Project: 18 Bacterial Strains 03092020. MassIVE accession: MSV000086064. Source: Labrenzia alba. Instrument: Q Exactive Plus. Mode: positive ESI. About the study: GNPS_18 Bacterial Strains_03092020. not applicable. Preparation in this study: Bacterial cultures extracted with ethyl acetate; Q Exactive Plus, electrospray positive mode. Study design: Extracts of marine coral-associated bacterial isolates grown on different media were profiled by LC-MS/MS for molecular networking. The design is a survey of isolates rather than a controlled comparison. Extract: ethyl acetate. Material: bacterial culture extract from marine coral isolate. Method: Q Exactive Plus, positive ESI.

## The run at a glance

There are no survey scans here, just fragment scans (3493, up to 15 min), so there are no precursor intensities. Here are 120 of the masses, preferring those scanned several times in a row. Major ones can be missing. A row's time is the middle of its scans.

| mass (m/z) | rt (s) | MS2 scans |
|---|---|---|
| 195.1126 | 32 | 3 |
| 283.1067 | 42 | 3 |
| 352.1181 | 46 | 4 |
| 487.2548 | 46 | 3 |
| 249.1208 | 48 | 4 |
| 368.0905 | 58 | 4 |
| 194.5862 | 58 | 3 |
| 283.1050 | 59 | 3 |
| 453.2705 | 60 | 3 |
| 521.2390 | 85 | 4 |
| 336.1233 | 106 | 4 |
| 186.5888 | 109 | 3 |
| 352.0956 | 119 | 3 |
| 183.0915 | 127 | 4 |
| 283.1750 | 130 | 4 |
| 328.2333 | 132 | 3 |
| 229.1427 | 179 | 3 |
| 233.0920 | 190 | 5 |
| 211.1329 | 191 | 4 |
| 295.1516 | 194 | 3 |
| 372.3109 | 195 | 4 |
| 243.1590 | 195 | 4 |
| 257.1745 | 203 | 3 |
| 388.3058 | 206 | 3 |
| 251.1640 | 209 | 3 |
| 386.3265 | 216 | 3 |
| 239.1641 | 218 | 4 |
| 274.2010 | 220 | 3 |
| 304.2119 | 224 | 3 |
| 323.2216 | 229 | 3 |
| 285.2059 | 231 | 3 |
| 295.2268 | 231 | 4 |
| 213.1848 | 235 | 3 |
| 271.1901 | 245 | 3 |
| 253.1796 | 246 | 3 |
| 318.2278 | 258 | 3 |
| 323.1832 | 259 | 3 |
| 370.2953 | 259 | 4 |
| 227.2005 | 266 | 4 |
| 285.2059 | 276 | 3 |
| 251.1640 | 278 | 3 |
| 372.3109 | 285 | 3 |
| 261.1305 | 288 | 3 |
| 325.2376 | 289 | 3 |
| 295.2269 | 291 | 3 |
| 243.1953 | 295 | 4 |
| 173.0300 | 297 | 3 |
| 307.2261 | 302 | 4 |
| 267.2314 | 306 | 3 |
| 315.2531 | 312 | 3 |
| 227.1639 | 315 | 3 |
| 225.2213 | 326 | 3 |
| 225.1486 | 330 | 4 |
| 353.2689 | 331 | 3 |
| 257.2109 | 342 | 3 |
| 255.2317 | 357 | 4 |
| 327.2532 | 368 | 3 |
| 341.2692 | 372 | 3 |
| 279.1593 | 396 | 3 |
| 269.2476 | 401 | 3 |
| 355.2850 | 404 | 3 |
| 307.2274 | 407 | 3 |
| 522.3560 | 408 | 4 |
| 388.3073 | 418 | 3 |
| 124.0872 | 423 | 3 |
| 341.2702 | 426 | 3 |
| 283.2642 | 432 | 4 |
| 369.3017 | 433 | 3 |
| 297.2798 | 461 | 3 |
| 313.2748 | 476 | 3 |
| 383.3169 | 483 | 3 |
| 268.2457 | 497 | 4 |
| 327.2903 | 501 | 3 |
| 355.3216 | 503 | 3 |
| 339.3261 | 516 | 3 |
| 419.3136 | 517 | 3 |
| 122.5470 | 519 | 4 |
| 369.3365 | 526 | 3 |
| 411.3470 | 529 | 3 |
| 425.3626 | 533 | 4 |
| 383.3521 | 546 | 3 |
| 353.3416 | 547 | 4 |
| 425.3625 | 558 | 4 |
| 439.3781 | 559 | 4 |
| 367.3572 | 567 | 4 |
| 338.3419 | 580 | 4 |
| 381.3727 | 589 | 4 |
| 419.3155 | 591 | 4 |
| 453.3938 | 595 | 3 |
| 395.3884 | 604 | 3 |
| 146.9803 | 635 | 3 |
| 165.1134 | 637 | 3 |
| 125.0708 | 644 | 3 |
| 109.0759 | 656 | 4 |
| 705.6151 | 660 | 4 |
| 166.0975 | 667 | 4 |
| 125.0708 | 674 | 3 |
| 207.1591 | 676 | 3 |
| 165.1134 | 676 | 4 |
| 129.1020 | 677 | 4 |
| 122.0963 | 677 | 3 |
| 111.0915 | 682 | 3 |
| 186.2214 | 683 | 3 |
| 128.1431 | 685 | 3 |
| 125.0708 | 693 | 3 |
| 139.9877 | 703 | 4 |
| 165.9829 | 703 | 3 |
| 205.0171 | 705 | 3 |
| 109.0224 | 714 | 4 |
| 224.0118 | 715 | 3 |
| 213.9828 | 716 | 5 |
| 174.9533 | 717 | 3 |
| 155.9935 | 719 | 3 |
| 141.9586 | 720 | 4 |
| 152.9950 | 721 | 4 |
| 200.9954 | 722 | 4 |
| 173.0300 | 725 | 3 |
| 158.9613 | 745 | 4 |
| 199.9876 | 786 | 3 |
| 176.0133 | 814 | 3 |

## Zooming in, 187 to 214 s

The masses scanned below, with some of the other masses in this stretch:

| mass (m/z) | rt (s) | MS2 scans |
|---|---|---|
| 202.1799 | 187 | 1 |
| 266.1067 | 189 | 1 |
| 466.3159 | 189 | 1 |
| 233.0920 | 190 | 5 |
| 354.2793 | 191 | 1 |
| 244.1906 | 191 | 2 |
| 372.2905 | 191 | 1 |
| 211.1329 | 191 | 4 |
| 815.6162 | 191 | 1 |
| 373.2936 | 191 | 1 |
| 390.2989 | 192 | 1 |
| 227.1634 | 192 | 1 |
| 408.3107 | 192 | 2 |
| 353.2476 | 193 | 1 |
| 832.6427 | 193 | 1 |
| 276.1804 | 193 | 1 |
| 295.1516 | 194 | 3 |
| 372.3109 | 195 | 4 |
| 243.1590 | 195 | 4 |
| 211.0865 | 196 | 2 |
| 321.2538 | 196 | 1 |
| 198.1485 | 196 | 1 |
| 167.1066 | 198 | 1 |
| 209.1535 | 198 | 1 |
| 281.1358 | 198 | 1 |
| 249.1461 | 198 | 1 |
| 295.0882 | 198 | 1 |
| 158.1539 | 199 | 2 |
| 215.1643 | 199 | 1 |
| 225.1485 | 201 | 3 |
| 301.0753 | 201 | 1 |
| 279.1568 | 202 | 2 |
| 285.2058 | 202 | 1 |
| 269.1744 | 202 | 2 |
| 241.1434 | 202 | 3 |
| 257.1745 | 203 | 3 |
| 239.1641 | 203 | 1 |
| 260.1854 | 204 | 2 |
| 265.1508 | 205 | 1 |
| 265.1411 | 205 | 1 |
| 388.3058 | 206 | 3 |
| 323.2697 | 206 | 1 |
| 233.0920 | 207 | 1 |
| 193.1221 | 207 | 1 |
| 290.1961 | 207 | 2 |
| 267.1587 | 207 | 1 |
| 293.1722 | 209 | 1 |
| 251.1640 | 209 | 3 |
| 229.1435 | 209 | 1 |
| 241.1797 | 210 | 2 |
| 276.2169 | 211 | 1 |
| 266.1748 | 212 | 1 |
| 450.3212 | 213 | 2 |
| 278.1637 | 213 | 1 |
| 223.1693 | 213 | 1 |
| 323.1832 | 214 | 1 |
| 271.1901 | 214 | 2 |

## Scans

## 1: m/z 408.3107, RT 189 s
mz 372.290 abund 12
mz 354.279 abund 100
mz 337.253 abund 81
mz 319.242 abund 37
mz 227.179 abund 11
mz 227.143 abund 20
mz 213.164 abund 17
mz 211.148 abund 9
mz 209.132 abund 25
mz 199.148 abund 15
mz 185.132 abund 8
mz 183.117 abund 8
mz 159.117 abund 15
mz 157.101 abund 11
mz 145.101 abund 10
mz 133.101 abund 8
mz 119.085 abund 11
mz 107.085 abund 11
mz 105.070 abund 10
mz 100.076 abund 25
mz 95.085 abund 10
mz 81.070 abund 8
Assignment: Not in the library, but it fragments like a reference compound (CC(C)CNC(=O)CCC(C)C1CCC2C3C(O)CC4CC(O)CCC4(C)C3CC(O)C12C) offset by -56.0626 = -C4H8. 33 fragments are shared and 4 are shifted. Ion C24H42NO4+, neutral C24H41NO4. The scaffold is a hypothesis.
Assigned peaks:
  81.070: C6H9+
  95.085: C7H11+
  100.076: C5H10NO+
  105.070: C8H9+
  107.085: C8H11+
  119.085: C9H11+
  133.101: C10H13+
  145.101: C11H13+
  157.101: C12H13+
  159.117: C12H15+
  183.117: C14H15+
  185.132: C14H17+
  199.148: C15H19+
  209.132: C16H17+
  211.148: C16H19+
  213.164: C16H21+
  319.242: C24H31+
  337.253: C24H33O+
  354.279: C24H36NO+ loss of 3 H2O
  372.290: C24H38NO2+ loss of 2 H2O

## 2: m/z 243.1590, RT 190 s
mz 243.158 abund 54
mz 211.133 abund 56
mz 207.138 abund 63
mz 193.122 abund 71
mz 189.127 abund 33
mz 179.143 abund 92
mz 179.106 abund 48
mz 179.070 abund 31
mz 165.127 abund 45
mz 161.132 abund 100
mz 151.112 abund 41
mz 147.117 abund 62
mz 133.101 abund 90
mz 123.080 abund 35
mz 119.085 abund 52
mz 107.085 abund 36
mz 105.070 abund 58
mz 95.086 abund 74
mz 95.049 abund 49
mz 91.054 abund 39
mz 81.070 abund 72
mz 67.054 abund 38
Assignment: Composition C13H23O4+; not identified further. (p = 1.00).
Assigned peaks:
  67.054: C5H7+
  81.070: C6H9+
  91.054: C7H7+
  95.049: C6H7O+
  95.086: C7H11+
  105.070: C8H9+
  107.085: C8H11+
  119.085: C9H11+
  123.080: C8H11O+
  133.101: C10H13+
  147.117: C11H15+
  151.112: C10H15O+ loss of C3H8O3
  161.132: C12H17+
  165.127: C11H17O+ loss of C2H6O3
  179.106: C11H15O2+
  179.143: C12H19O+ loss of CH2O2 + H2O
  189.127: C13H17O+ loss of 3 H2O
  193.122: C12H17O2+
  207.138: C13H19O2+ loss of 2 H2O
  211.133: C12H19O3+ loss of CH4O
  243.158: precursor

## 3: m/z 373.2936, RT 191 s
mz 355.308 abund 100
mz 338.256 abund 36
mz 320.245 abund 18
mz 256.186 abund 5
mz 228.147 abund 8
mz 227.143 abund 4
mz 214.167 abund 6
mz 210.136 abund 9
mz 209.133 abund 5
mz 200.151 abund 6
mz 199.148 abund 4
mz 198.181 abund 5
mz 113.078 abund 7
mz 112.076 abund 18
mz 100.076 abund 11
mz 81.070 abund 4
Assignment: Ion formula probably C24H38NO2+. The selected precursor is its M+1 isotope peak.

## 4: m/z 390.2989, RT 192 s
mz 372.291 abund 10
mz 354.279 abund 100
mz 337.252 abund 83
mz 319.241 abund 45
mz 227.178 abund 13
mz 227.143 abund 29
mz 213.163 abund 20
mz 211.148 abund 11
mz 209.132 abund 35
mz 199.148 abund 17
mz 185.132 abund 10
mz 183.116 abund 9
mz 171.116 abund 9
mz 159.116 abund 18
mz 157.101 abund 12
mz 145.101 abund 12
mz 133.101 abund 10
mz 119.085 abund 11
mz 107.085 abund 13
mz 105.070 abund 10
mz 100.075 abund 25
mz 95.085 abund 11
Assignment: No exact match. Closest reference: glycocholic acid, CC(CCC(O)=NCC(=O)O)C1CCC2C3C(O)CC4CC(O)CCC4(C)C3CC(O)C12C ([M+H-H2O]+ 448.3057), shifted by -58.0055 (-C2H2O2). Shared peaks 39, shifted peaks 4. That gives C24H40NO3+.
Assigned peaks:
  95.085: C7H11+
  100.075: C5H10NO+
  105.070: C8H9+
  107.085: C8H11+
  119.085: C9H11+
  133.101: C10H13+
  145.101: C11H13+
  157.101: C12H13+
  159.116: C12H15+
  171.116: C13H15+
  183.116: C14H15+
  185.132: C14H17+
  199.148: C15H19+
  209.132: C16H17+
  211.148: C16H19+
  213.163: C16H21+
  319.241: C24H31+
  337.252: C24H33O+ loss of 2 H2O + NH3
  354.279: C24H36NO+ loss of 2 H2O
  372.291: C24H38NO2+ loss of H2O

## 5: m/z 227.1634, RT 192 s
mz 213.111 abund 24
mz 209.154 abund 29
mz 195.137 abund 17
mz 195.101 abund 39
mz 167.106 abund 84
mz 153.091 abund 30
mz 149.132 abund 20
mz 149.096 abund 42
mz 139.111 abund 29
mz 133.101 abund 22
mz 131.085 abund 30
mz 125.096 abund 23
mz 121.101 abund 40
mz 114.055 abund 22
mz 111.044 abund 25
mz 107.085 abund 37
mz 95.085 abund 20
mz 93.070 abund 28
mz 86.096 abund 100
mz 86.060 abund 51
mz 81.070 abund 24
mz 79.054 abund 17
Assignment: Neutral losses: H2O to 209.154, CH4O to 195.137. By mass alone: 149.132 C11H17+, 107.085 C8H11+, 95.085 C7H11+, 93.070 C7H9+, 81.070 C6H9+, 79.054 C6H7+.

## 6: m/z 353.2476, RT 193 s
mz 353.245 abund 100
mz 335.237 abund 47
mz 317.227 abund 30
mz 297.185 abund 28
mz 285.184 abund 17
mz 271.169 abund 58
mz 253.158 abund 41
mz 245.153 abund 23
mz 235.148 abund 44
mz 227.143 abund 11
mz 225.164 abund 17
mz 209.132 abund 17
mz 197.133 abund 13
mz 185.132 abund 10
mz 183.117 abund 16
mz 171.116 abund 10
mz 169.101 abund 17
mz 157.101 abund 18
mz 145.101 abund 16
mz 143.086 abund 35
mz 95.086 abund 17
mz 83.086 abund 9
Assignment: Composition C24H33O2+; not identified further. (p = 0.99). Likely class: Steroids and steroid derivatives.
Assigned peaks:
  83.086: C6H11+
  95.086: C7H11+
  143.086: C11H11+
  145.101: C11H13+
  157.101: C12H13+
  169.101: C13H13+
  171.116: C13H15+
  183.117: C14H15+
  185.132: C14H17+
  197.133: C15H17+
  209.132: C16H17+
  225.164: C17H21+
  227.143: C16H19O+
  235.148: C18H19+
  245.153: C16H21O2+
  253.158: C18H21O+
  271.169: C18H23O2+ loss of C6H10
  285.184: C19H25O2+ loss of C5H8
  297.185: C20H25O2+ loss of C4H8
  317.227: C24H29+ loss of 2 H2O
  335.237: C24H31O+ loss of H2O
  353.245: precursor

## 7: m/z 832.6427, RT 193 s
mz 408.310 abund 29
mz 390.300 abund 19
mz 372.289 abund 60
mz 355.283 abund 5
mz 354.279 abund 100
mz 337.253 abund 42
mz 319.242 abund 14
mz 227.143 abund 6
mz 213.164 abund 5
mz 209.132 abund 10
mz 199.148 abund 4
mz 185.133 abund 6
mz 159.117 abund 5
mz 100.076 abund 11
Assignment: Ion formula probably C48H86N3O8+. Another ion of the same compound would help confirm this. (p = 0.75).
Assigned peaks:
  100.076: C5H10NO+
  159.117: C12H15+
  185.133: C14H17+
  199.148: C15H19+
  209.132: C16H17+
  213.164: C16H21+
  227.143: C16H19O+
  319.242: C24H31+
  337.253: C24H33O+
  354.279: C24H36NO+
  372.289: C24H38NO2+
  390.300: C24H40NO3+
  408.310: C24H42NO4+

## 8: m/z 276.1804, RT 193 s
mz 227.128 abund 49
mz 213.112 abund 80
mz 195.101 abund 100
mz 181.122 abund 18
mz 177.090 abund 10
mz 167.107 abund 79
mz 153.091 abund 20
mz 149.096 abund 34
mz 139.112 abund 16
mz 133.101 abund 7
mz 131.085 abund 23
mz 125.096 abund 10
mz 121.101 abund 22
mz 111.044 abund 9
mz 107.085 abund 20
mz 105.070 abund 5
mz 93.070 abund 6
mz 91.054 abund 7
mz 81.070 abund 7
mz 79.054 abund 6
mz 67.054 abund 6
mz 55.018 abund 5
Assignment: Likely formula C13H22O5 ([M+NH4]+, ion C13H26NO5+). (p = 0.97).
Ranked candidates for C13H22O5 [M+NH4]+:
  0.43 dimethyl 4-oxoundecanedioate, COC(=O)CCCCCCC(=O)CCC(=O)OC
  0.09 dimethyl 6-oxoundecanedioate, COC(=O)CCCCC(=O)CCCCC(=O)OC
  0.06 dimethyl 5-oxoundecanedioate, COC(=O)CCCCCC(=O)CCCC(=O)OC
  0.06 dimethyl 2-(4-oxobutyl)heptanedioate, COC(=O)CCCCC(CCCC=O)C(=O)OC
  0.36 none of these
Assigned peaks:
  55.018: C3H3O+
  67.054: C5H7+
  79.054: C6H7+
  81.070: C6H9+
  91.054: C7H7+
  93.070: C7H9+
  105.070: C8H9+
  107.085: C8H11+
  111.044: C6H7O2+
  125.096: C8H13O+
  131.085: C10H11+
  133.101: C10H13+
  139.112: C9H15O+
  149.096: C10H13O+
  167.107: C10H15O2+
  177.090: C11H13O2+
  181.122: C11H17O2+
  195.101: C11H15O3+
  213.112: C11H17O4+
  227.128: C12H19O4+

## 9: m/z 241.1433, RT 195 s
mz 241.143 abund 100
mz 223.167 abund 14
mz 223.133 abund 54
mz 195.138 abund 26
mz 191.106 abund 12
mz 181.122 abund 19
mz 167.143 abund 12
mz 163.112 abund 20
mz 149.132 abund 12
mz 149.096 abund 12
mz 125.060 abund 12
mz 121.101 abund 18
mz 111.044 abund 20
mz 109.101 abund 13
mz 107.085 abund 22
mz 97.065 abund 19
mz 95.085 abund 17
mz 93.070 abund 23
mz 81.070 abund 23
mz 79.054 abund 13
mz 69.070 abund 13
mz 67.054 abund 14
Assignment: Likely formula C13H20O4 ([M+H]+, ion C13H21O4+). (p = 0.77).
Assigned peaks:
  67.054: C5H7+
  69.070: C5H9+
  79.054: C6H7+
  81.070: C6H9+
  93.070: C7H9+
  95.085: C7H11+
  97.065: C6H9O+
  107.085: C8H11+
  109.101: C8H13+
  111.044: C6H7O2+
  125.060: C7H9O2+
  149.096: C10H13O+ loss of C3H8O3
  149.132: C11H17+ loss of C2H4O4
  163.112: C11H15O+ loss of C2H6O3
  167.143: C11H19O+ loss of C2H2O3
  181.122: C11H17O2+ loss of C2H4O2
  191.106: C12H15O2+
  195.138: C12H19O2+ loss of CH2O2
  223.133: C13H19O3+ loss of H2O
  241.143: precursor

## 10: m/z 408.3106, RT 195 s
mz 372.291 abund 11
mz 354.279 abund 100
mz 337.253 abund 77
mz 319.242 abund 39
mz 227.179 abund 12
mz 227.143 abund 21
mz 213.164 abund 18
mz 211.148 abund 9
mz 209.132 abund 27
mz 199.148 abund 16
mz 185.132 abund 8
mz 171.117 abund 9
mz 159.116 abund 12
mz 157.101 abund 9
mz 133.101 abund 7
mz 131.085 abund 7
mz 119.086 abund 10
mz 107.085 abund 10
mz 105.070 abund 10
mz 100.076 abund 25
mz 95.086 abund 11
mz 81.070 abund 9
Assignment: Level 3: related to the [M+H]+ ion of glycocholic acid, CC(CCC(O)=NCC(=O)O)C1CCC2C3C(O)CC4CC(O)CCC4(C)C3CC(O)C12C, with -C2H2O2 (-58.0055 Da). (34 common, 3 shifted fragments) That gives C24H41NO4 ([M+H]+). The link is tentative.
Assigned peaks:
  81.070: C6H9+
  100.076: C5H10NO+
  107.085: C8H11+
  119.086: C9H11+
  131.085: C10H11+
  133.101: C10H13+
  157.101: C12H13+
  159.116: C12H15+
  171.117: C13H15+
  185.132: C14H17+
  199.148: C15H19+
  209.132: C16H17+
  211.148: C16H19+
  213.164: C16H21+
  319.242: C24H31+
  337.253: C24H33O+
  354.279: C24H36NO+ loss of 3 H2O
  372.291: C24H38NO2+ loss of 2 H2O

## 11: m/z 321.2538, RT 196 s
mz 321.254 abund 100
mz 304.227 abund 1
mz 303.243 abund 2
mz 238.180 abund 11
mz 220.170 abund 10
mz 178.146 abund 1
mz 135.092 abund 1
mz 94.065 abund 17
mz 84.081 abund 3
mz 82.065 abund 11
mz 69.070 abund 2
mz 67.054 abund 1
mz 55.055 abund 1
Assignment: Ion formula probably C19H33N2O2+. (p = 0.82).
Assigned peaks:
  55.055: C4H7+
  67.054: C5H7+
  69.070: C5H9+
  82.065: C5H8N+
  84.081: C5H10N+
  94.065: C6H8N+
  135.092: C8H11N2+
  220.170: C14H22NO+
  238.180: C14H24NO2+ loss of C5H9N
  303.243: C19H31N2O+ loss of H2O
  304.227: C19H30NO2+ loss of NH3
  321.254: precursor

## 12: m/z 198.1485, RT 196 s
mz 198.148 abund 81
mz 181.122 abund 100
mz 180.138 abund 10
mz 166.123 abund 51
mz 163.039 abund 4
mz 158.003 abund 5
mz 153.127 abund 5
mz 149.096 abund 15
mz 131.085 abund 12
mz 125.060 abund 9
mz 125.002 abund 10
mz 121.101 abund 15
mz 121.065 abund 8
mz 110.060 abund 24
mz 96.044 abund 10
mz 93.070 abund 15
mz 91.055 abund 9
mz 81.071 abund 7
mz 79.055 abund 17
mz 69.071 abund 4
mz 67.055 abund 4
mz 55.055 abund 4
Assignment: Composition C11H20NO2+; not identified further. (p = 0.98).
Assigned peaks:
  67.055: C5H7+
  69.071: C5H9+
  79.055: C6H7+
  81.071: C6H9+
  91.055: C7H7+
  93.070: C7H9+
  96.044: C5H6NO+
  110.060: C6H8NO+ loss of C5H12O
  121.065: C8H9O+
  125.060: C7H9O2+ loss of C4H11N
  131.085: C10H11+
  149.096: C10H13O+
  153.127: C10H17O+ loss of CH3NO
  166.123: C10H16NO+ loss of CH4O
  180.138: C11H18NO+ loss of H2O
  181.122: C11H17O2+ loss of NH3
  198.148: precursor

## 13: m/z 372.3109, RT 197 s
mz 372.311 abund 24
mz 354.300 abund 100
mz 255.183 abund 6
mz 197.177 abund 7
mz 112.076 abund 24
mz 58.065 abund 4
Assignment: Composition C21H42NO4+; not identified further. (p = 0.97).
Assigned peaks:
  58.065: C3H8N+
  112.076: C6H10NO+
  354.300: C21H40NO3+ loss of H2O
  372.311: precursor

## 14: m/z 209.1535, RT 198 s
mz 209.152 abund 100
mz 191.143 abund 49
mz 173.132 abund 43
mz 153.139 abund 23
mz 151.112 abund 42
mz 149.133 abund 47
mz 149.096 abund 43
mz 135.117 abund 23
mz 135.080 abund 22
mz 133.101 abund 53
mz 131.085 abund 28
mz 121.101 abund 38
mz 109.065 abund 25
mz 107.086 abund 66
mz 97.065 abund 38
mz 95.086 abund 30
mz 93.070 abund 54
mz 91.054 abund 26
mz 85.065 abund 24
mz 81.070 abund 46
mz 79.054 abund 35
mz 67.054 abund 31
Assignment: Composition C13H21O2+; not identified further. (p = 1.00).
Assigned peaks:
  67.054: C5H7+
  79.054: C6H7+
  81.070: C6H9+
  85.065: C5H9O+
  91.054: C7H7+
  93.070: C7H9+
  95.086: C7H11+
  97.065: C6H9O+
  107.086: C8H11+
  109.065: C7H9O+
  131.085: C10H11+
  133.101: C10H13+ loss of C3H8O2
  135.080: C9H11O+ loss of C4H10O
  135.117: C10H15+ loss of C3H6O2
  149.096: C10H13O+ loss of C3H8O
  149.133: C11H17+ loss of C2H4O2
  151.112: C10H15O+ loss of C3H6O
  173.132: C13H17+ loss of 2 H2O
  191.143: C13H19O+ loss of H2O
  209.152: precursor

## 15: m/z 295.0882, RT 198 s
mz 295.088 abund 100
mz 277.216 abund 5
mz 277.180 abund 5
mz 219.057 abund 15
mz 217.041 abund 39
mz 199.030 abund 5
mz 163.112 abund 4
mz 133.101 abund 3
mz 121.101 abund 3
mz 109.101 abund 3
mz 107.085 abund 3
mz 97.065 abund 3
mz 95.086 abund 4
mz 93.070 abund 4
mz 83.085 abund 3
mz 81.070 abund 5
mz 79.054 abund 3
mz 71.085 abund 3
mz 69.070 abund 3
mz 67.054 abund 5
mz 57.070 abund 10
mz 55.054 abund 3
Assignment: Likely formula C18H15O2P ([M+H]+, ion C18H16O2P+). (p = 0.82). Likely class: Benzene and substituted derivatives.
Ranked candidates for C18H15O2P [M+H]+:
  0.24 O=P(c1ccccc1)(c1ccccc1)c1ccccc1O
  0.14 Phenol, 4-(diphenylphosphinyl)-, O=P(c1ccccc1)(c1ccccc1)c1ccc(O)cc1
  0.62 none of these
Assigned peaks:
  217.041: C12H10O2P+ loss of C6H6
  219.057: C12H12O2P+ loss of C6H4
  295.088: precursor

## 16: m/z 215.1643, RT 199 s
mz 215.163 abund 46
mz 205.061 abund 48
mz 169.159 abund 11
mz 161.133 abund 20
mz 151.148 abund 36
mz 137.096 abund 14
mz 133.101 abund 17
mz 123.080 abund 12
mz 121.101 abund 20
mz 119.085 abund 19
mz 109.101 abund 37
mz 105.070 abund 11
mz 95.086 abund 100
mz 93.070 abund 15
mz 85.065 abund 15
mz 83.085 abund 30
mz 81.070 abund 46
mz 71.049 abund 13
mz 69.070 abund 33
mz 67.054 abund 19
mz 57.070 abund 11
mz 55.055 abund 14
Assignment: Likely formula C12H22O3 ([M+H]+, ion C12H23O3+). (p = 0.96).
Assigned peaks:
  55.055: C4H7+
  57.070: C4H9+
  67.054: C5H7+
  69.070: C5H9+
  71.049: C4H7O+
  81.070: C6H9+
  83.085: C6H11+
  85.065: C5H9O+
  93.070: C7H9+
  95.086: C7H11+
  105.070: C8H9+
  109.101: C8H13+
  119.085: C9H11+
  133.101: C10H13+
  137.096: C9H13O+
  151.148: C11H19+ loss of CH2O2 + H2O
  161.133: C12H17+ loss of 3 H2O
  169.159: C11H21O+ loss of CH2O2
  215.163: precursor

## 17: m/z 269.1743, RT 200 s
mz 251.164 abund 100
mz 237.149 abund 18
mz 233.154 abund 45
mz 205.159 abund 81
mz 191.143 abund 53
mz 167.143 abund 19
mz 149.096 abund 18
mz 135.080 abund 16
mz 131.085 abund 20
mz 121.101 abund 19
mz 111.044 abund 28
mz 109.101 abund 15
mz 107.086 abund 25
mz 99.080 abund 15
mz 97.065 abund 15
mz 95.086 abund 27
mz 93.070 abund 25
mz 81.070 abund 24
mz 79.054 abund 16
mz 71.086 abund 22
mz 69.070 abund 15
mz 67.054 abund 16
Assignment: Composition C15H25O4+; not identified further. (p = 1.00).
Assigned peaks:
  67.054: C5H7+
  69.070: C5H9+
  71.086: C5H11+
  79.054: C6H7+
  81.070: C6H9+
  93.070: C7H9+
  95.086: C7H11+
  97.065: C6H9O+
  99.080: C6H11O+
  107.086: C8H11+
  109.101: C8H13+
  111.044: C6H7O2+
  131.085: C10H11+
  135.080: C9H11O+
  149.096: C10H13O+
  167.143: C11H19O+
  191.143: C13H19O+ loss of C2H6O3
  205.159: C14H21O+ loss of CH2O2 + H2O
  233.154: C15H21O2+ loss of 2 H2O
  237.149: C14H21O3+ loss of CH4O
  251.164: C15H23O3+ loss of H2O

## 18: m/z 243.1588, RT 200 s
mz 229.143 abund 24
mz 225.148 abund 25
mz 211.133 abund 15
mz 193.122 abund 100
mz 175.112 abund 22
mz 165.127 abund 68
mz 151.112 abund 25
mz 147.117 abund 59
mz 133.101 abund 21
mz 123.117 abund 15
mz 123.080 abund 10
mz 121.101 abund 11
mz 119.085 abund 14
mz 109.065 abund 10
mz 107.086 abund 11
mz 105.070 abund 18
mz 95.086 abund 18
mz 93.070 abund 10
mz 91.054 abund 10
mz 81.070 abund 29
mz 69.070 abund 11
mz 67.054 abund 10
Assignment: Composition C13H23O4+; not identified further. (p = 1.00).
Assigned peaks:
  67.054: C5H7+
  69.070: C5H9+
  81.070: C6H9+
  91.054: C7H7+
  93.070: C7H9+
  95.086: C7H11+
  105.070: C8H9+
  107.086: C8H11+
  109.065: C7H9O+
  119.085: C9H11+
  123.080: C8H11O+
  123.117: C9H15+
  133.101: C10H13+
  147.117: C11H15+
  151.112: C10H15O+ loss of C3H8O3
  165.127: C11H17O+ loss of C2H6O3
  175.112: C12H15O+
  193.122: C12H17O2+
  211.133: C12H19O3+ loss of CH4O
  225.148: C13H21O3+ loss of H2O
  229.143: C12H21O4+ loss of CH2

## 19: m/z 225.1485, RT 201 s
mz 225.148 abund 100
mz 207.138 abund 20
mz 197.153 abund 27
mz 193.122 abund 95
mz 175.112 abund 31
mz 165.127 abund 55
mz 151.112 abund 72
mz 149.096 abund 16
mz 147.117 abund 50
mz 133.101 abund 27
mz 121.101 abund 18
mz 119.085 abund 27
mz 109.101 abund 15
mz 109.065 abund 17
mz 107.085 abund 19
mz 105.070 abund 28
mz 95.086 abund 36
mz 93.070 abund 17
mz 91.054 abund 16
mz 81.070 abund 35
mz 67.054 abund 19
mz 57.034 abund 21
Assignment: Composition C13H21O3+; not identified further. (p = 1.00).
Assigned peaks:
  57.034: C3H5O+
  67.054: C5H7+
  81.070: C6H9+
  91.054: C7H7+
  93.070: C7H9+
  95.086: C7H11+
  105.070: C8H9+
  107.085: C8H11+
  109.065: C7H9O+
  109.101: C8H13+
  119.085: C9H11+
  133.101: C10H13+ loss of C3H8O3
  147.117: C11H15+ loss of C2H6O3
  149.096: C10H13O+ loss of C3H8O2
  151.112: C10H15O+ loss of C3H6O2
  165.127: C11H17O+ loss of C2H4O2
  175.112: C12H15O+
  193.122: C12H17O2+ loss of CH4O
  197.153: C12H21O2+ loss of CO
  207.138: C13H19O2+ loss of H2O
  225.148: precursor

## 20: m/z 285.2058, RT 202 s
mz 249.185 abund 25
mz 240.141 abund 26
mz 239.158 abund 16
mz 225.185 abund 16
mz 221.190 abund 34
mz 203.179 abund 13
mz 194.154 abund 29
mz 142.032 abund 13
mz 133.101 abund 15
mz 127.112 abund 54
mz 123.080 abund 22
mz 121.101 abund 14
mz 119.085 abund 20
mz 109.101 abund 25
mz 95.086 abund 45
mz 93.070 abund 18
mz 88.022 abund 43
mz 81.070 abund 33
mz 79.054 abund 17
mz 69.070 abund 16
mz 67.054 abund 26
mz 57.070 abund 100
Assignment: Composition C16H29O4+; not identified further. (p = 1.00).
Assigned peaks:
  57.070: C4H9+
  67.054: C5H7+
  69.070: C5H9+
  79.054: C6H7+
  81.070: C6H9+
  93.070: C7H9+
  95.086: C7H11+
  109.101: C8H13+
  119.085: C9H11+
  123.080: C8H11O+
  127.112: C8H15O+
  133.101: C10H13+
  203.179: C15H23+
  221.190: C15H25O+ loss of CH2O2 + H2O
  225.185: C14H25O2+ loss of C2H4O2
  249.185: C16H25O2+ loss of 2 H2O

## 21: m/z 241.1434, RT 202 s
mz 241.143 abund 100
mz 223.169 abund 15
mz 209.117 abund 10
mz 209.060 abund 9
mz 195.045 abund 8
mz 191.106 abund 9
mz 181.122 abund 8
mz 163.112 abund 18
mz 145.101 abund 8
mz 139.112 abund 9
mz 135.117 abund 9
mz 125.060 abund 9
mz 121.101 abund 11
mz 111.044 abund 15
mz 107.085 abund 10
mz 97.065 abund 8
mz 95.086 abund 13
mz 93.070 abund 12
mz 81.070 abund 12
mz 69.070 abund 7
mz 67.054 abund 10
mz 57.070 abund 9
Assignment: Composition C13H21O4+; not identified further. (p = 0.99).
Assigned peaks:
  57.070: C4H9+
  67.054: C5H7+
  69.070: C5H9+
  81.070: C6H9+
  93.070: C7H9+
  95.086: C7H11+
  97.065: C6H9O+
  107.085: C8H11+
  111.044: C6H7O2+
  125.060: C7H9O2+
  135.117: C10H15+
  139.112: C9H15O+
  145.101: C11H13+
  163.112: C11H15O+ loss of C2H6O3
  181.122: C11H17O2+ loss of C2H4O2
  191.106: C12H15O2+
  209.117: C12H17O3+ loss of CH4O
  241.143: precursor

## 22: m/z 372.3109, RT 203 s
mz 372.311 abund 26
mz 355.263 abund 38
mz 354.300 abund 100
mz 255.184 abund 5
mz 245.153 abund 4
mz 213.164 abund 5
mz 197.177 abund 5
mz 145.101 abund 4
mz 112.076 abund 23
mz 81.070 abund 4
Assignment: Composition C21H42NO4+; not identified further. (p = 0.97).
Assigned peaks:
  81.070: C6H9+
  112.076: C6H10NO+
  145.101: C11H13+
  354.300: C21H40NO3+ loss of H2O
  372.311: precursor

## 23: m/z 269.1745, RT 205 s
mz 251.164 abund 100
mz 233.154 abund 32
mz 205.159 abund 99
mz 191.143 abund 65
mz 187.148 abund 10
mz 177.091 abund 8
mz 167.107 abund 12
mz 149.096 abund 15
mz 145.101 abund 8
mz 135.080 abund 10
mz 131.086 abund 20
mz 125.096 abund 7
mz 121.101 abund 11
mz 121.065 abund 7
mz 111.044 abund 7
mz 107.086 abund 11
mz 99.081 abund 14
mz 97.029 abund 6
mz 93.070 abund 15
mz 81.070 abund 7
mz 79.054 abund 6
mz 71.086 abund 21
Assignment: Composition C15H25O4+; not identified further. (p = 1.00).
Assigned peaks:
  71.086: C5H11+
  79.054: C6H7+
  81.070: C6H9+
  93.070: C7H9+
  97.029: C5H5O2+
  99.081: C6H11O+
  107.086: C8H11+
  111.044: C6H7O2+
  121.065: C8H9O+
  125.096: C8H13O+
  131.086: C10H11+
  135.080: C9H11O+
  145.101: C11H13+
  149.096: C10H13O+
  167.107: C10H15O2+
  187.148: C14H19+
  191.143: C13H19O+ loss of C2H6O3
  205.159: C14H21O+ loss of CH2O2 + H2O
  233.154: C15H21O2+ loss of 2 H2O
  251.164: C15H23O3+ loss of H2O

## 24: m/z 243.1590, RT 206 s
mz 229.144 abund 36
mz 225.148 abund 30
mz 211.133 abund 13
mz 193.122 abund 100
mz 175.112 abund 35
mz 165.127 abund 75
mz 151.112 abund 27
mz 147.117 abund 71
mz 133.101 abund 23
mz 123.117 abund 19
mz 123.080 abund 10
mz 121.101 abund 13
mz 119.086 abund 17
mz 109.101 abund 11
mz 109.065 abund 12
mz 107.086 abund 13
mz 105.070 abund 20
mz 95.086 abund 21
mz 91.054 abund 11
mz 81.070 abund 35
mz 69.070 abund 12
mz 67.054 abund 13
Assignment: Composition C13H23O4+; not identified further. (p = 1.00).
Assigned peaks:
  67.054: C5H7+
  69.070: C5H9+
  81.070: C6H9+
  91.054: C7H7+
  95.086: C7H11+
  105.070: C8H9+
  107.086: C8H11+
  109.065: C7H9O+
  109.101: C8H13+
  119.086: C9H11+
  123.080: C8H11O+
  123.117: C9H15+
  133.101: C10H13+
  147.117: C11H15+
  151.112: C10H15O+ loss of C3H8O3
  165.127: C11H17O+ loss of C2H6O3
  175.112: C12H15O+
  193.122: C12H17O2+
  211.133: C12H19O3+ loss of CH4O
  225.148: C13H21O3+ loss of H2O
  229.144: C12H21O4+ loss of CH2

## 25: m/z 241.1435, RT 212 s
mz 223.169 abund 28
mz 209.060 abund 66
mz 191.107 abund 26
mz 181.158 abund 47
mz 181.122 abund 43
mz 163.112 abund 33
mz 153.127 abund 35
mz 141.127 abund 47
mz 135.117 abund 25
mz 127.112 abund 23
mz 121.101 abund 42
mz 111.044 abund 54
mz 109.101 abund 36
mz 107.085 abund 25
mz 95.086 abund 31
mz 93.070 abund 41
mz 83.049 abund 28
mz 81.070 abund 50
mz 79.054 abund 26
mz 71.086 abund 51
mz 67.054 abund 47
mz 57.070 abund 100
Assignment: Composition C13H21O4+; not identified further. (p = 0.95).
Assigned peaks:
  57.070: C4H9+
  67.054: C5H7+
  71.086: C5H11+
  79.054: C6H7+
  81.070: C6H9+
  83.049: C5H7O+
  93.070: C7H9+
  95.086: C7H11+
  107.085: C8H11+
  109.101: C8H13+
  111.044: C6H7O2+
  127.112: C8H15O+
  135.117: C10H15+
  141.127: C9H17O+
  153.127: C10H17O+ loss of C3H4O3
  163.112: C11H15O+ loss of C2H6O3
  181.122: C11H17O2+ loss of C2H4O2
  191.107: C12H15O2+

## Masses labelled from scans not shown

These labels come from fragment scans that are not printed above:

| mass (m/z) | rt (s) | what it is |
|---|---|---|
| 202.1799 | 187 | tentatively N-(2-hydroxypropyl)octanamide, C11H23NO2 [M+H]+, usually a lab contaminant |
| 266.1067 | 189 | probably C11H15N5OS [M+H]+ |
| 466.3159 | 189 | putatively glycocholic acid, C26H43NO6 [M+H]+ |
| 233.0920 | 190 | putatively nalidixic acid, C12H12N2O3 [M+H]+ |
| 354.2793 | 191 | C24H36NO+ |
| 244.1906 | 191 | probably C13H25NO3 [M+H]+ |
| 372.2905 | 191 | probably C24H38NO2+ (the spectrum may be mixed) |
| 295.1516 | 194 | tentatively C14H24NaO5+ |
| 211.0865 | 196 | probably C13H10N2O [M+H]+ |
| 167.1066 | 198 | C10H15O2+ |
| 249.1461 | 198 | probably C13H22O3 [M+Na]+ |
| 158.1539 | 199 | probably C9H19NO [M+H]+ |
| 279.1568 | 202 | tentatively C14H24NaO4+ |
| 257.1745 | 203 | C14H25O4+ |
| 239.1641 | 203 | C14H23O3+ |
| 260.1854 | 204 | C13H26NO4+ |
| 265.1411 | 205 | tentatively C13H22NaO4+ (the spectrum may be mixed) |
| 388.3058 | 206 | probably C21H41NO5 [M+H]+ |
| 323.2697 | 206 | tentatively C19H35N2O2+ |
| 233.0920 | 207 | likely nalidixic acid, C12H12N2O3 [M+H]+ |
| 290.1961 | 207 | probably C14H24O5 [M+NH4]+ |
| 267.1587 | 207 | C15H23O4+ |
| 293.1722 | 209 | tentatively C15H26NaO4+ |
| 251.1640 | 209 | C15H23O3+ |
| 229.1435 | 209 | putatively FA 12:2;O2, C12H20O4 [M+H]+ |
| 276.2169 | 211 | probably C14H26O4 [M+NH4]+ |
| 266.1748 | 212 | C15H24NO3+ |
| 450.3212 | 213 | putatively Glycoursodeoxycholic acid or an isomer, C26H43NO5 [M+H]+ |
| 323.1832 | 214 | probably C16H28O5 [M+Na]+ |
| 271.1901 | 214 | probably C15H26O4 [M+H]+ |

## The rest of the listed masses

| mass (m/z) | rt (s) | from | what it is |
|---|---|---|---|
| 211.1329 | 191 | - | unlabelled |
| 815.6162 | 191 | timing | probably [2M+H]+ of the molecule that gives 408.3107 (C24H41NO4) |
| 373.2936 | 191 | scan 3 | perhaps an isotope peak of C24H38NO2+ |
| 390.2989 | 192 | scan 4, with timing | probably [M+H-H2O]+ of the molecule that gives 408.3107 (C24H41NO4) |
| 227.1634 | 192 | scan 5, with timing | probably [M+H-NH3]+ of the molecule that gives 244.1906 (C13H25NO3) |
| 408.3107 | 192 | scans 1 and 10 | probably C24H41NO4 [M+H]+ |
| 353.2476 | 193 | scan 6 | C24H33O2+ |
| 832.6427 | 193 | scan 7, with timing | probably [2M+NH4]+ of the molecule that gives 408.3107 (C24H41NO4) |
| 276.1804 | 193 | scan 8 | probably C13H22O5 [M+NH4]+ |
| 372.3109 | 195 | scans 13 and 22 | C21H42NO4+ |
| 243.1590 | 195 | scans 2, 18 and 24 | C13H23O4+ |
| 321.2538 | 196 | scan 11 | tentatively C19H33N2O2+ |
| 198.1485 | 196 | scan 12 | C11H20NO2+ |
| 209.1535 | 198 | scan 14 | C13H21O2+ |
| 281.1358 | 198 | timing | probably [M+Na]+ of the molecule that gives 276.1804 (C13H22O5) |
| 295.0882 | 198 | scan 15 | probably C18H15O2P [M+H]+ |
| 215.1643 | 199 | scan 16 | probably C12H22O3 [M+H]+ |
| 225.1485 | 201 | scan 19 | C13H21O3+ |
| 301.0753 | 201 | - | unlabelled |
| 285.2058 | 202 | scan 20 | C16H29O4+ |
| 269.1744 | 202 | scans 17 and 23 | C15H25O4+ |
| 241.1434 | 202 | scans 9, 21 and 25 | probably C13H20O4 [M+H]+ |
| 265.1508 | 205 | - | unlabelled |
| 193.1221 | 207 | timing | probably [M+H-2H2O]+ of the molecule that gives 229.1435 (putatively FA 12:2;O2) |
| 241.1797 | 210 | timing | probably [M+H-H2O]+ of the molecule that gives 276.2169 (C14H26O4) |
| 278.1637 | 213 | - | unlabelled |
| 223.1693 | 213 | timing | probably [M+H-2H2O]+ of the molecule that gives 276.2169 (C14H26O4) |

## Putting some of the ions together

- At 191 s, 2 masses probably come from one molecule, C13H25NO3: 244.1906 [M+H]+ and 227.1634 [M+H-NH3]+.
- At 192 s, 4 masses probably come from one molecule, C24H41NO4: 408.3107 [M+H]+, 390.2989 [M+H-H2O]+, 815.6162 [2M+H]+ and 832.6427 [2M+NH4]+.
- At 193 s, 2 masses probably come from one molecule, C13H22O5: 276.1804 [M+NH4]+ and 281.1358 [M+Na]+.
- At 209 s, 2 masses probably come from one molecule, putatively FA 12:2;O2 (C12H20O4): 229.1435 [M+H]+ and 193.1221 [M+H-2H2O]+.
- At 211 s, 3 masses probably come from one molecule, C14H26O4: 276.2169 [M+NH4]+, 241.1797 [M+H-H2O]+ and 223.1693 [M+H-2H2O]+.